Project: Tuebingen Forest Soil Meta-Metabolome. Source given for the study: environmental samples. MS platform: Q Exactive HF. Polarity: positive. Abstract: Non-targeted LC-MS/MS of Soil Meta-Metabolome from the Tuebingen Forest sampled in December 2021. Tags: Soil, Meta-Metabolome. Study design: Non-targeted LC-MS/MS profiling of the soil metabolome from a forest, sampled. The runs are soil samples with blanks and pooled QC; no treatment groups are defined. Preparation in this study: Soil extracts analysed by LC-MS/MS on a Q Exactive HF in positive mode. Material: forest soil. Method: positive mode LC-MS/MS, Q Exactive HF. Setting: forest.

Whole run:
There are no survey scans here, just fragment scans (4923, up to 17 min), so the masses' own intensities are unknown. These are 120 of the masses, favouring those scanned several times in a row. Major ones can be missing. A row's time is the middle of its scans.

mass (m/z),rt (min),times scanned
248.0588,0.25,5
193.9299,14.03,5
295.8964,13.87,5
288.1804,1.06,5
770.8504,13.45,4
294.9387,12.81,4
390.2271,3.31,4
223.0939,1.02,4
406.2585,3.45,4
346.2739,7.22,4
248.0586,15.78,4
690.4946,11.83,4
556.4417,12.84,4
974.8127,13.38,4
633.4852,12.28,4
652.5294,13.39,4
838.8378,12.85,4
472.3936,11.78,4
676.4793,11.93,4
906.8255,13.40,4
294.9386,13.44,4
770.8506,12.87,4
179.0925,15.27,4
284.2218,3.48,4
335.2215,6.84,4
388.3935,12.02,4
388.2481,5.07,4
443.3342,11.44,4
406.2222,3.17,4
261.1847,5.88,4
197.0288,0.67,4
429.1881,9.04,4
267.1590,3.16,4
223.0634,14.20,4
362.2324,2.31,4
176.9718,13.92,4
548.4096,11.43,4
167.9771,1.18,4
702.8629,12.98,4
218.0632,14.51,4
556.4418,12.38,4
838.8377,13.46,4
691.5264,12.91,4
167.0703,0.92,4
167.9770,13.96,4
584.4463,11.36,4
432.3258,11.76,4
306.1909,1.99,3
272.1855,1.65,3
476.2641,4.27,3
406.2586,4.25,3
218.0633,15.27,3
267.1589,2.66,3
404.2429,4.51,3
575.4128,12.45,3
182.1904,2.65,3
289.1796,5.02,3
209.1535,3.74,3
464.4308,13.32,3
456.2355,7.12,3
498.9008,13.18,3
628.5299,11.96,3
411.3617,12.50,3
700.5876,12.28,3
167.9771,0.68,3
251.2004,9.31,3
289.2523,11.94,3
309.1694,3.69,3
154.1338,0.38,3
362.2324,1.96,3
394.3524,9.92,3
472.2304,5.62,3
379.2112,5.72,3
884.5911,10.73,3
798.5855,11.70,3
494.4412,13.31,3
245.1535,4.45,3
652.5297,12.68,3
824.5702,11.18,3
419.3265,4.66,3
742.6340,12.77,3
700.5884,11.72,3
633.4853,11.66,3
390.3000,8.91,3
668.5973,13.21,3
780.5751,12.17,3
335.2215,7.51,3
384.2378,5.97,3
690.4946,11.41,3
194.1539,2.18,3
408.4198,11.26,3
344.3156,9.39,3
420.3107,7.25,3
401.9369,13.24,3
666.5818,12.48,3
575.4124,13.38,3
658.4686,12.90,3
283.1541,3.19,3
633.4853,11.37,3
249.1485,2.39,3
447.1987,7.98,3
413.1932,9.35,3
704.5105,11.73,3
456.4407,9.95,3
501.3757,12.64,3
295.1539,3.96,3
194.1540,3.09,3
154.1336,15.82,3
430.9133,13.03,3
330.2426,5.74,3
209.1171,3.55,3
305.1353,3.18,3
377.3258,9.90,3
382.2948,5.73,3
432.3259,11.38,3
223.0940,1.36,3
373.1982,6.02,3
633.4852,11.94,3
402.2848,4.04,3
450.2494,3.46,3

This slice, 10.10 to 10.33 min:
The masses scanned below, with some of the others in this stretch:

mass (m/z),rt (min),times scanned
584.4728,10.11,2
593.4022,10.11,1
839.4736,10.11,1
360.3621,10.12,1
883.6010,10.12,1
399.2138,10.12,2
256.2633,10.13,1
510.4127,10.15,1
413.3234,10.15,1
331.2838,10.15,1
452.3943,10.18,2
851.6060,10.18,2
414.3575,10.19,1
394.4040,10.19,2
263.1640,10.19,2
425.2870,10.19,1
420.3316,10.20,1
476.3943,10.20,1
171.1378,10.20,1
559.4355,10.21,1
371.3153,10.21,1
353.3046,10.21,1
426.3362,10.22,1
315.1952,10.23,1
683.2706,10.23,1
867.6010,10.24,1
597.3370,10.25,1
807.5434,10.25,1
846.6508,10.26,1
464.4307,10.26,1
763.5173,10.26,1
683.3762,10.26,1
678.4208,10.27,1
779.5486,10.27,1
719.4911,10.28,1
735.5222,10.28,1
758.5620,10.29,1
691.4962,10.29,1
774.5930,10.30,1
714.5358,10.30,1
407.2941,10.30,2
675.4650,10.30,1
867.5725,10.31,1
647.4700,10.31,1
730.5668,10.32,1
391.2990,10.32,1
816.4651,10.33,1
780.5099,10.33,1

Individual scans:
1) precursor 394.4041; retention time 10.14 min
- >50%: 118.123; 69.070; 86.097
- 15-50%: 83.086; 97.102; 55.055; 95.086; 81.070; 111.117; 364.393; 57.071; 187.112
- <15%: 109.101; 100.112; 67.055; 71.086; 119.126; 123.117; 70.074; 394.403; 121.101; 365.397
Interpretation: Ion formula C26H52NO+; adduct and structure open.
Peak assignments: 55.055 = C4H7+; 57.071 = C4H9+; 67.055 = C5H7+; 69.070 = C5H9+; 71.086 = C5H11+; 81.070 = C6H9+; 83.086 = C6H11+; 86.097 = C5H12N+; 95.086 = C7H11+; 97.102 = C7H13+; 100.112 = C6H14N+; 109.101 = C8H13+; 111.117 = C8H15+; 118.123 = C6H16NO+; 364.393 = C25H50N+ loss of CH2O; 394.403 = C26H52NO+ precursor

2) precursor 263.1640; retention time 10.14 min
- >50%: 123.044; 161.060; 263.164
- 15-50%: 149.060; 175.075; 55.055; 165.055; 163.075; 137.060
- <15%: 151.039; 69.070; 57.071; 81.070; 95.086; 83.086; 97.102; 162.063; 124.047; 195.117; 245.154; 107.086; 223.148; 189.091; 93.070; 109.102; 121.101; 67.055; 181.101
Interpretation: Ion formula C16H23O3+; adduct and structure open.
Peak assignments: 55.055 = C4H7+; 57.071 = C4H9+; 67.055 = C5H7+ loss of C11H16O3; 69.070 = C5H9+ loss of C11H14O3; 81.070 = C6H9+ loss of C10H14O3; 83.086 = C6H11+ loss of C10H12O3; 93.070 = C7H9+ loss of C9H14O3; 95.086 = C7H11+ loss of C9H12O3; 97.102 = C7H13+ loss of C9H10O3; 107.086 = C8H11+ loss of C8H12O3; 109.102 = C8H13+ loss of C8H10O3; 123.044 = C7H7O2+ loss of C9H16O; 137.060 = C8H9O2+ loss of C8H14O; 149.060 = C9H9O2+ loss of C7H14O; 151.039 = C8H7O3+ loss of C8H16; 161.060 = C10H9O2+ loss of C6H14O; 163.075 = C10H11O2+ loss of C6H12O; 165.055 = C9H9O3+ loss of C7H14; 175.075 = C11H11O2+ loss of C5H12O; 181.101 = C14H13+; 189.091 = C12H13O2+ loss of C4H10O; 195.117 = C15H15+; 245.154 = C16H21O2+ loss of H2O; 263.164 = C16H23O3+ precursor

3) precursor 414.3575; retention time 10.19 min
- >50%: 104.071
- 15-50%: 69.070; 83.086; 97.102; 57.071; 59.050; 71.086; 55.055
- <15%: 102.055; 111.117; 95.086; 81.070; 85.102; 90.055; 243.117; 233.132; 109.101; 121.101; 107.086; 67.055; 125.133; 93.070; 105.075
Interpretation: Ion formula C24H48NO4+; adduct and structure open.
Peak assignments: 55.055 = C4H7+; 57.071 = C4H9+; 59.050 = C3H7O+; 67.055 = C5H7+; 69.070 = C5H9+; 71.086 = C5H11+; 81.070 = C6H9+; 83.086 = C6H11+; 85.102 = C6H13+; 90.055 = C3H8NO2+; 93.070 = C7H9+; 95.086 = C7H11+; 97.102 = C7H13+; 102.055 = C4H8NO2+; 104.071 = C4H10NO2+; 107.086 = C8H11+; 109.101 = C8H13+; 111.117 = C8H15+; 125.133 = C9H17+

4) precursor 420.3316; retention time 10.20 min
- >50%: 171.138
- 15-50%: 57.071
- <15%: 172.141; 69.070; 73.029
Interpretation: Likely Triethylene glycol bis(2-ethylhexanoate), CCCCC(CC)C(=O)OCCOCCOCCOC(=O)C(CC)CCCC (C22H42O6, [M+NH4]+).
Candidates for C22H42O6 [M+NH4]+, with the chance of each: Triethylene glycol bis(2-ethylhexanoate), CCCCC(CC)C(=O)OCCOCCOCCOC(=O)C(CC)CCCC (0.85); something else (0.15)
Peak assignments: 57.071 = C4H9+ from *CCCC; 69.070 = C5H9+; 73.029 = C3H5O2+; 171.138 = C10H19O2+ from *CCOC(=O)C(CC)CCCC

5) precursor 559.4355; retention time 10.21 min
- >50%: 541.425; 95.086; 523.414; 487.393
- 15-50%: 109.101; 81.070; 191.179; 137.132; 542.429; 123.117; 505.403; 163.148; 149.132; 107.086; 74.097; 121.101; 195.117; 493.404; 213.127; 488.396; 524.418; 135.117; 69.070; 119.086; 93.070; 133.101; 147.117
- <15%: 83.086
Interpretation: Ion formula C35H59O5+; adduct and structure open.
Peak assignments: 69.070 = C5H9+; 81.070 = C6H9+; 83.086 = C6H11+; 93.070 = C7H9+; 95.086 = C7H11+; 107.086 = C8H11+; 109.101 = C8H13+; 119.086 = C9H11+; 137.132 = C10H17+; 149.132 = C11H17+; 163.148 = C12H19+; 191.179 = C14H23+; 195.117 = C15H15+; 213.127 = C15H17O+; 487.393 = C35H51O+; 493.404 = C34H53O2+; 505.403 = C35H53O2+ loss of 3 H2O; 523.414 = C35H55O3+ loss of 2 H2O; 541.425 = C35H57O4+ loss of H2O

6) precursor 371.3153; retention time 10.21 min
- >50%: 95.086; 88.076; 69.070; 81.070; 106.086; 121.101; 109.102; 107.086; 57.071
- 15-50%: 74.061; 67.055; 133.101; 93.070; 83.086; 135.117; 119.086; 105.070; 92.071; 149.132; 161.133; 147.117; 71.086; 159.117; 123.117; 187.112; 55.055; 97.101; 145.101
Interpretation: By mass alone: 161.133 C12H17+, 149.132 C11H17+, 119.086 C9H11+, 109.102 C8H13+, 107.086 C8H11+, 106.086 C4H12NO2+, 105.070 C8H9+, 97.101 C7H13+, 95.086 C7H11+, 93.070 C7H9+, 92.071 C3H10NO2+, 88.076 C4H10NO+, 83.086 C6H11+, 81.070 C6H9+, 74.061 C3H8NO+.

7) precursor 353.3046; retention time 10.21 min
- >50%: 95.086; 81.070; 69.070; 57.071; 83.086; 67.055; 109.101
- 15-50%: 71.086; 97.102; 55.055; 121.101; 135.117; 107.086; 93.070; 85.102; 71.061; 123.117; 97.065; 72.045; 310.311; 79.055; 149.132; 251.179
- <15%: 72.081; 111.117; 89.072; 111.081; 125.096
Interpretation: By mass alone: 149.132 C11H17+, 125.096 C8H13O+, 111.117 C8H15+, 111.081 C7H11O+, 109.101 C8H13+, 107.086 C8H11+, 97.102 C7H13+, 97.065 C6H9O+, 95.086 C7H11+, 93.070 C7H9+, 89.072 C3H9N2O+, 85.102 C6H13+, 83.086 C6H11+, 81.070 C6H9+, 79.055 C6H7+, 71.086 C5H11+.

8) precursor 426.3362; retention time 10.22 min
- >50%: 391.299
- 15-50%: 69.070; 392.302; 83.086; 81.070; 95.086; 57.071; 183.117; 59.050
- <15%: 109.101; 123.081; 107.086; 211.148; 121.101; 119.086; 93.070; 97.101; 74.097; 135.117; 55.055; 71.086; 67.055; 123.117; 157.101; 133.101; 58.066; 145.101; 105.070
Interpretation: Ion C28H44NO2+, likely [M+NH4]+ of C28H40O2; structure open.
Peak assignments: 55.055 = C4H7+; 57.071 = C4H9+; 59.050 = C3H7O+; 67.055 = C5H7+; 69.070 = C5H9+; 71.086 = C5H11+; 81.070 = C6H9+; 83.086 = C6H11+; 93.070 = C7H9+; 95.086 = C7H11+; 97.101 = C7H13+; 105.070 = C8H9+; 107.086 = C8H11+; 109.101 = C8H13+; 119.086 = C9H11+; 123.081 = C8H11O+; 183.117 = C14H15+; 211.148 = C16H19+; 391.299 = C28H39O+ loss of H2O + NH3

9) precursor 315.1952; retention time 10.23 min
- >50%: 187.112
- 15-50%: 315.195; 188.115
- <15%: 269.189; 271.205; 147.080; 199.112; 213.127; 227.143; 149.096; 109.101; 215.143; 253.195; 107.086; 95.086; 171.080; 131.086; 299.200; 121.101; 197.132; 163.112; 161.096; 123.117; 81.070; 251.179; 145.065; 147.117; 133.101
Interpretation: Tentative: 1,4a-dimethyl-9-oxo-7-propan-2-yl-3,4,10,10a-tetrahydro-2H-phenanthrene-1-carboxylic acid (C20H26O3, [M+H]+), c1cc(C(C)C)cc2c1C1(C)CCCC(C)(C(=O)O)C1CC2=O, or a close isomer. Compound class: Prenol lipids.
Peak assignments: 81.070 = C6H9+; 107.086 = C8H11+; 109.101 = C8H13+; 145.065 = C10H9O+ loss of C10H18O2; 149.096 = C10H13O+ loss of C10H14O2; 163.112 = C11H15O+ loss of C9H12O2; 171.080 = C12H11O+ loss of C8H16O2; 187.112 = C13H15O+ loss of C7H12O2; 197.132 = C15H17+ loss of C5H10O3; 199.112 = C14H15O+ loss of C6H12O2; 213.127 = C15H17O+ loss of C5H10O2; 227.143 = C16H19O+ loss of C4H8O2; 251.179 = C19H23+ loss of CH2O2 + H2O; 315.195 = C20H27O3+ precursor

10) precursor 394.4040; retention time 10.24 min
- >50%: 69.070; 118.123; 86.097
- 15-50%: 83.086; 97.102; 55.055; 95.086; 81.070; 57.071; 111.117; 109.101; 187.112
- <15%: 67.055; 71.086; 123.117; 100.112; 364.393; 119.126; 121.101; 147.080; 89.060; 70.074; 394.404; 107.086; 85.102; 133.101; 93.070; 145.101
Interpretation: Ion formula C26H52NO+; adduct and structure open.
Peak assignments: 55.055 = C4H7+; 57.071 = C4H9+; 67.055 = C5H7+; 69.070 = C5H9+; 71.086 = C5H11+; 81.070 = C6H9+; 83.086 = C6H11+; 85.102 = C6H13+; 86.097 = C5H12N+; 93.070 = C7H9+; 95.086 = C7H11+; 97.102 = C7H13+; 100.112 = C6H14N+; 107.086 = C8H11+; 109.101 = C8H13+; 111.117 = C8H15+; 118.123 = C6H16NO+; 394.404 = C26H52NO+ precursor

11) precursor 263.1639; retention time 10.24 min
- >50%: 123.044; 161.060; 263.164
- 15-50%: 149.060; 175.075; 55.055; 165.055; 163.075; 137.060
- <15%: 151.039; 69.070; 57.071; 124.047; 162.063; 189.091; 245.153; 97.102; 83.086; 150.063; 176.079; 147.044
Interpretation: Ion formula C16H23O3+; adduct and structure open.
Peak assignments: 55.055 = C4H7+; 57.071 = C4H9+; 69.070 = C5H9+ loss of C11H14O3; 83.086 = C6H11+ loss of C10H12O3; 97.102 = C7H13+ loss of C9H10O3; 123.044 = C7H7O2+ loss of C9H16O; 137.060 = C8H9O2+ loss of C8H14O; 147.044 = C9H7O2+ loss of C7H16O; 149.060 = C9H9O2+ loss of C7H14O; 151.039 = C8H7O3+ loss of C8H16; 161.060 = C10H9O2+ loss of C6H14O; 163.075 = C10H11O2+ loss of C6H12O; 165.055 = C9H9O3+ loss of C7H14; 175.075 = C11H11O2+ loss of C5H12O; 189.091 = C12H13O2+ loss of C4H10O; 245.153 = C16H21O2+ loss of H2O; 263.164 = C16H23O3+ precursor

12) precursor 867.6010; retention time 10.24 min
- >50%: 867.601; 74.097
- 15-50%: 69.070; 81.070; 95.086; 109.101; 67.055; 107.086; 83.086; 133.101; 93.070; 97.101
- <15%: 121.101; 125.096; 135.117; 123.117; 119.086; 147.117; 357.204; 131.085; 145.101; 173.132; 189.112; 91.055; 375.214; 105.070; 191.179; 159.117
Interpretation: By mass alone: 125.096 C8H13O+, 119.086 C9H11+, 109.101 C8H13+, 107.086 C8H11+, 105.070 C8H9+, 97.101 C7H13+, 95.086 C7H11+, 93.070 C7H9+, 91.055 C7H7+, 83.086 C6H11+, 81.070 C6H9+, 74.097 C4H12N+, 69.070 C5H9+. Often a marker: 91.055 (benzyl or tropylium); isomers are possible.

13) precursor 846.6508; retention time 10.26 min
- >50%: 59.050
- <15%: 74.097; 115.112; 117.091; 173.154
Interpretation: Ion formula probably C43H92NO14+. The call may need more than this one scan.
Peak assignments: 59.050 = C3H7O+; 115.112 = C7H15O+; 117.091 = C6H13O2+; 173.154 = C10H21O2+

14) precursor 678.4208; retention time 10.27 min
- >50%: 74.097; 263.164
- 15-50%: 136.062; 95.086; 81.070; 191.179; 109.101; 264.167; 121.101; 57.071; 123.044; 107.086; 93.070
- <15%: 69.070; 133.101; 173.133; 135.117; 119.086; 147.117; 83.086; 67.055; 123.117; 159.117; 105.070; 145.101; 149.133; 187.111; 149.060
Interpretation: Ion formula probably C37H60NO10+. This scan alone may not settle the call.
Peak assignments: 57.071 = C4H9+; 67.055 = C5H7+; 69.070 = C5H9+; 81.070 = C6H9+; 83.086 = C6H11+; 93.070 = C7H9+; 95.086 = C7H11+; 105.070 = C8H9+; 107.086 = C8H11+; 109.101 = C8H13+; 119.086 = C9H11+; 123.044 = C7H7O2+; 149.060 = C9H9O2+; 149.133 = C11H17+; 187.111 = C13H15O+; 191.179 = C14H23+; 263.164 = C16H23O3+

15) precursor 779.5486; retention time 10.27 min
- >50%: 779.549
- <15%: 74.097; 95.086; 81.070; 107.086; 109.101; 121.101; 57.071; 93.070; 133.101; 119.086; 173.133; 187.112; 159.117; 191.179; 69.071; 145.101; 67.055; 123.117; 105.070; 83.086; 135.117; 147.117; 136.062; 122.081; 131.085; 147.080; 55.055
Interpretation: By mass alone: 136.062 C5H6N5+, 122.081 C4H12NO3+, 119.086 C9H11+, 109.101 C8H13+, 107.086 C8H11+, 105.070 C8H9+, 95.086 C7H11+, 93.070 C7H9+, 83.086 C6H11+, 81.070 C6H9+, 74.097 C4H12N+.

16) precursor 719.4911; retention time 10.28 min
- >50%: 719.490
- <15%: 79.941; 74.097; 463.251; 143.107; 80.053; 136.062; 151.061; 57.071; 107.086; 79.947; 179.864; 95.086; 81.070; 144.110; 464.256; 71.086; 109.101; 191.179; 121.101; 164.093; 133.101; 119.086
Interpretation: Ion formula C36H72NaO12+; adduct and structure open. Another ion of the same compound would help confirm this.

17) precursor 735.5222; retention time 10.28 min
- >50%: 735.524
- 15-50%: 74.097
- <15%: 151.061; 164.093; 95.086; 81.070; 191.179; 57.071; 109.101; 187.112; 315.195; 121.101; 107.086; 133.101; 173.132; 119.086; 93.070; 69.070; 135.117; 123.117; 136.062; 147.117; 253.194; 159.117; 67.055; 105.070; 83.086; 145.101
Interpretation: Ion formula probably C37H76NaO12+. Another ion of the same compound would help confirm this.

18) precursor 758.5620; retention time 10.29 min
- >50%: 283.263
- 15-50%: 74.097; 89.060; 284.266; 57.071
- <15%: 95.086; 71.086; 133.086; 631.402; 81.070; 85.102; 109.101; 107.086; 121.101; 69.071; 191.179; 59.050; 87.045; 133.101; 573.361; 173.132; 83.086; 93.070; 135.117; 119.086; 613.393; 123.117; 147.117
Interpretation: Ion formula probably C38H80NO13+.
Peak assignments: 57.071 = C4H9+; 59.050 = C3H7O+; 69.071 = C5H9+; 71.086 = C5H11+; 81.070 = C6H9+; 83.086 = C6H11+; 85.102 = C6H13+; 87.045 = C4H7O2+; 89.060 = C4H9O2+; 93.070 = C7H9+; 95.086 = C7H11+; 107.086 = C8H11+; 109.101 = C8H13+; 119.086 = C9H11+; 191.179 = C14H23+; 283.263 = C18H35O2+

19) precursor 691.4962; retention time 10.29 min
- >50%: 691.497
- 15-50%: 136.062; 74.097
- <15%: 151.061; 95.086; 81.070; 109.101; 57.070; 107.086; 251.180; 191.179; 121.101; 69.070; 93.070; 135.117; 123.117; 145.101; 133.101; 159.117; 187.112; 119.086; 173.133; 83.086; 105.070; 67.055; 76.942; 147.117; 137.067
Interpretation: Ion formula probably C35H72NaO11+. Another ion of the same compound would help confirm this.

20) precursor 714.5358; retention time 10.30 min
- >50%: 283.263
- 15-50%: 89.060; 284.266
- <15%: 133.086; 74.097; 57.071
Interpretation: Likely CCCCCCCCCCCCCCCC(=O)OCCOCCOCCOCCOCCOCCOCCOCCOCCOCCO or a close isomer (C36H72O12, [M+NH4]+). Class: Fatty Acyls.
Peak assignments: 57.071 = C4H9+; 89.060 = C4H9O2+; 283.263 = C18H35O2+

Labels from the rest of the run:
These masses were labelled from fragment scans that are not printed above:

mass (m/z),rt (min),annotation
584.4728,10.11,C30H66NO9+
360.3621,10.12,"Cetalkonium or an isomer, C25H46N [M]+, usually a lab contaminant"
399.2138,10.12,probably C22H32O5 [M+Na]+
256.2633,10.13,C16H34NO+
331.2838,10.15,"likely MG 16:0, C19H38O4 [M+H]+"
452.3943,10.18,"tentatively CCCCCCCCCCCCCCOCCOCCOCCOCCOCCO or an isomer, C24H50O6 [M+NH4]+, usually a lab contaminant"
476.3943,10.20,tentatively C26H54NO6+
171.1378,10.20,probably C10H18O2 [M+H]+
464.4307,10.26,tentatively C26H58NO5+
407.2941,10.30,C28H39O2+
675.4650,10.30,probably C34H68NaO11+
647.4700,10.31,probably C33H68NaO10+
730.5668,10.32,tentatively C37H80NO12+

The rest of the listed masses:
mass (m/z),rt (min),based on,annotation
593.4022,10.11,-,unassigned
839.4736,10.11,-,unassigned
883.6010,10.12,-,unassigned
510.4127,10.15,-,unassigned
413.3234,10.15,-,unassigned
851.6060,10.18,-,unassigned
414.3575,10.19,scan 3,C24H48NO4+
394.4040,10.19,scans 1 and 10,C26H52NO+
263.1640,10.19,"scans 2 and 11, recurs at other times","C16H23O3+ (perhaps background, or a peak's tail)"
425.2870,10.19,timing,"probably [M+Na]+ of the molecule that gives 420.3316 (likely Triethylene glycol bis(2-ethylhexanoate)), usually a lab contaminant"
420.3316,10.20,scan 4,"likely Triethylene glycol bis(2-ethylhexanoate), C22H42O6 [M+NH4]+, usually a lab contaminant"
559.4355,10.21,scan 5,C35H59O5+
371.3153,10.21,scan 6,unassigned
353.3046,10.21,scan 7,unassigned
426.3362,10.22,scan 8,probably C28H40O2 [M+NH4]+
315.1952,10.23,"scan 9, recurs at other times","tentatively 1,4a-dimethyl-9-oxo-7-propan-2-yl-3,4,10,10a-tetrahydro-2H-phenanthrene-1-carboxylic acid or an isomer, C20H26O3 [M+H]+ (perhaps background, or a peak's tail)"
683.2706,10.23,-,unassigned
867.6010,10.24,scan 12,unassigned
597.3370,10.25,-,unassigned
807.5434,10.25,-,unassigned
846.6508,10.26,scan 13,tentatively C43H92NO14+
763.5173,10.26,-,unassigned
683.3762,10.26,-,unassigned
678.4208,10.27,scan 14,tentatively C37H60NO10+
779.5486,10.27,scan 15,unassigned
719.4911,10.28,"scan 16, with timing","probably [M+Na]+ of the molecule that gives 714.5358 (C36H72O12), usually a lab contaminant"
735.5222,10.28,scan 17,tentatively C37H76NaO12+
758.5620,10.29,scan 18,tentatively C38H80NO13+
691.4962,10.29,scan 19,tentatively C35H72NaO11+
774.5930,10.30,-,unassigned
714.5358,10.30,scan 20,"likely CCCCCCCCCCCCCCCC(=O)OCCOCCOCCOCCOCCOCCOCCOCCOCCOCCO or an isomer, C36H72O12 [M+NH4]+, usually a lab contaminant"
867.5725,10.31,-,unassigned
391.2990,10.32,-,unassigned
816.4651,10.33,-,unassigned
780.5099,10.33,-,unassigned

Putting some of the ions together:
- At 10.20 min, 2 masses probably come from one molecule, likely Triethylene glycol bis(2-ethylhexanoate) (C22H42O6), usually a lab contaminant: 420.3316 [M+NH4]+ and 425.2870 [M+Na]+.
- At 10.30 min, 2 masses probably come from one molecule, likely CCCCCCCCCCCCCCCC(=O)OCCOCCOCCOCCOCCOCCOCCOCCOCCOCCO or an isomer (C36H72O12), usually a lab contaminant: 714.5358 [M+NH4]+ and 719.4911 [M+Na]+.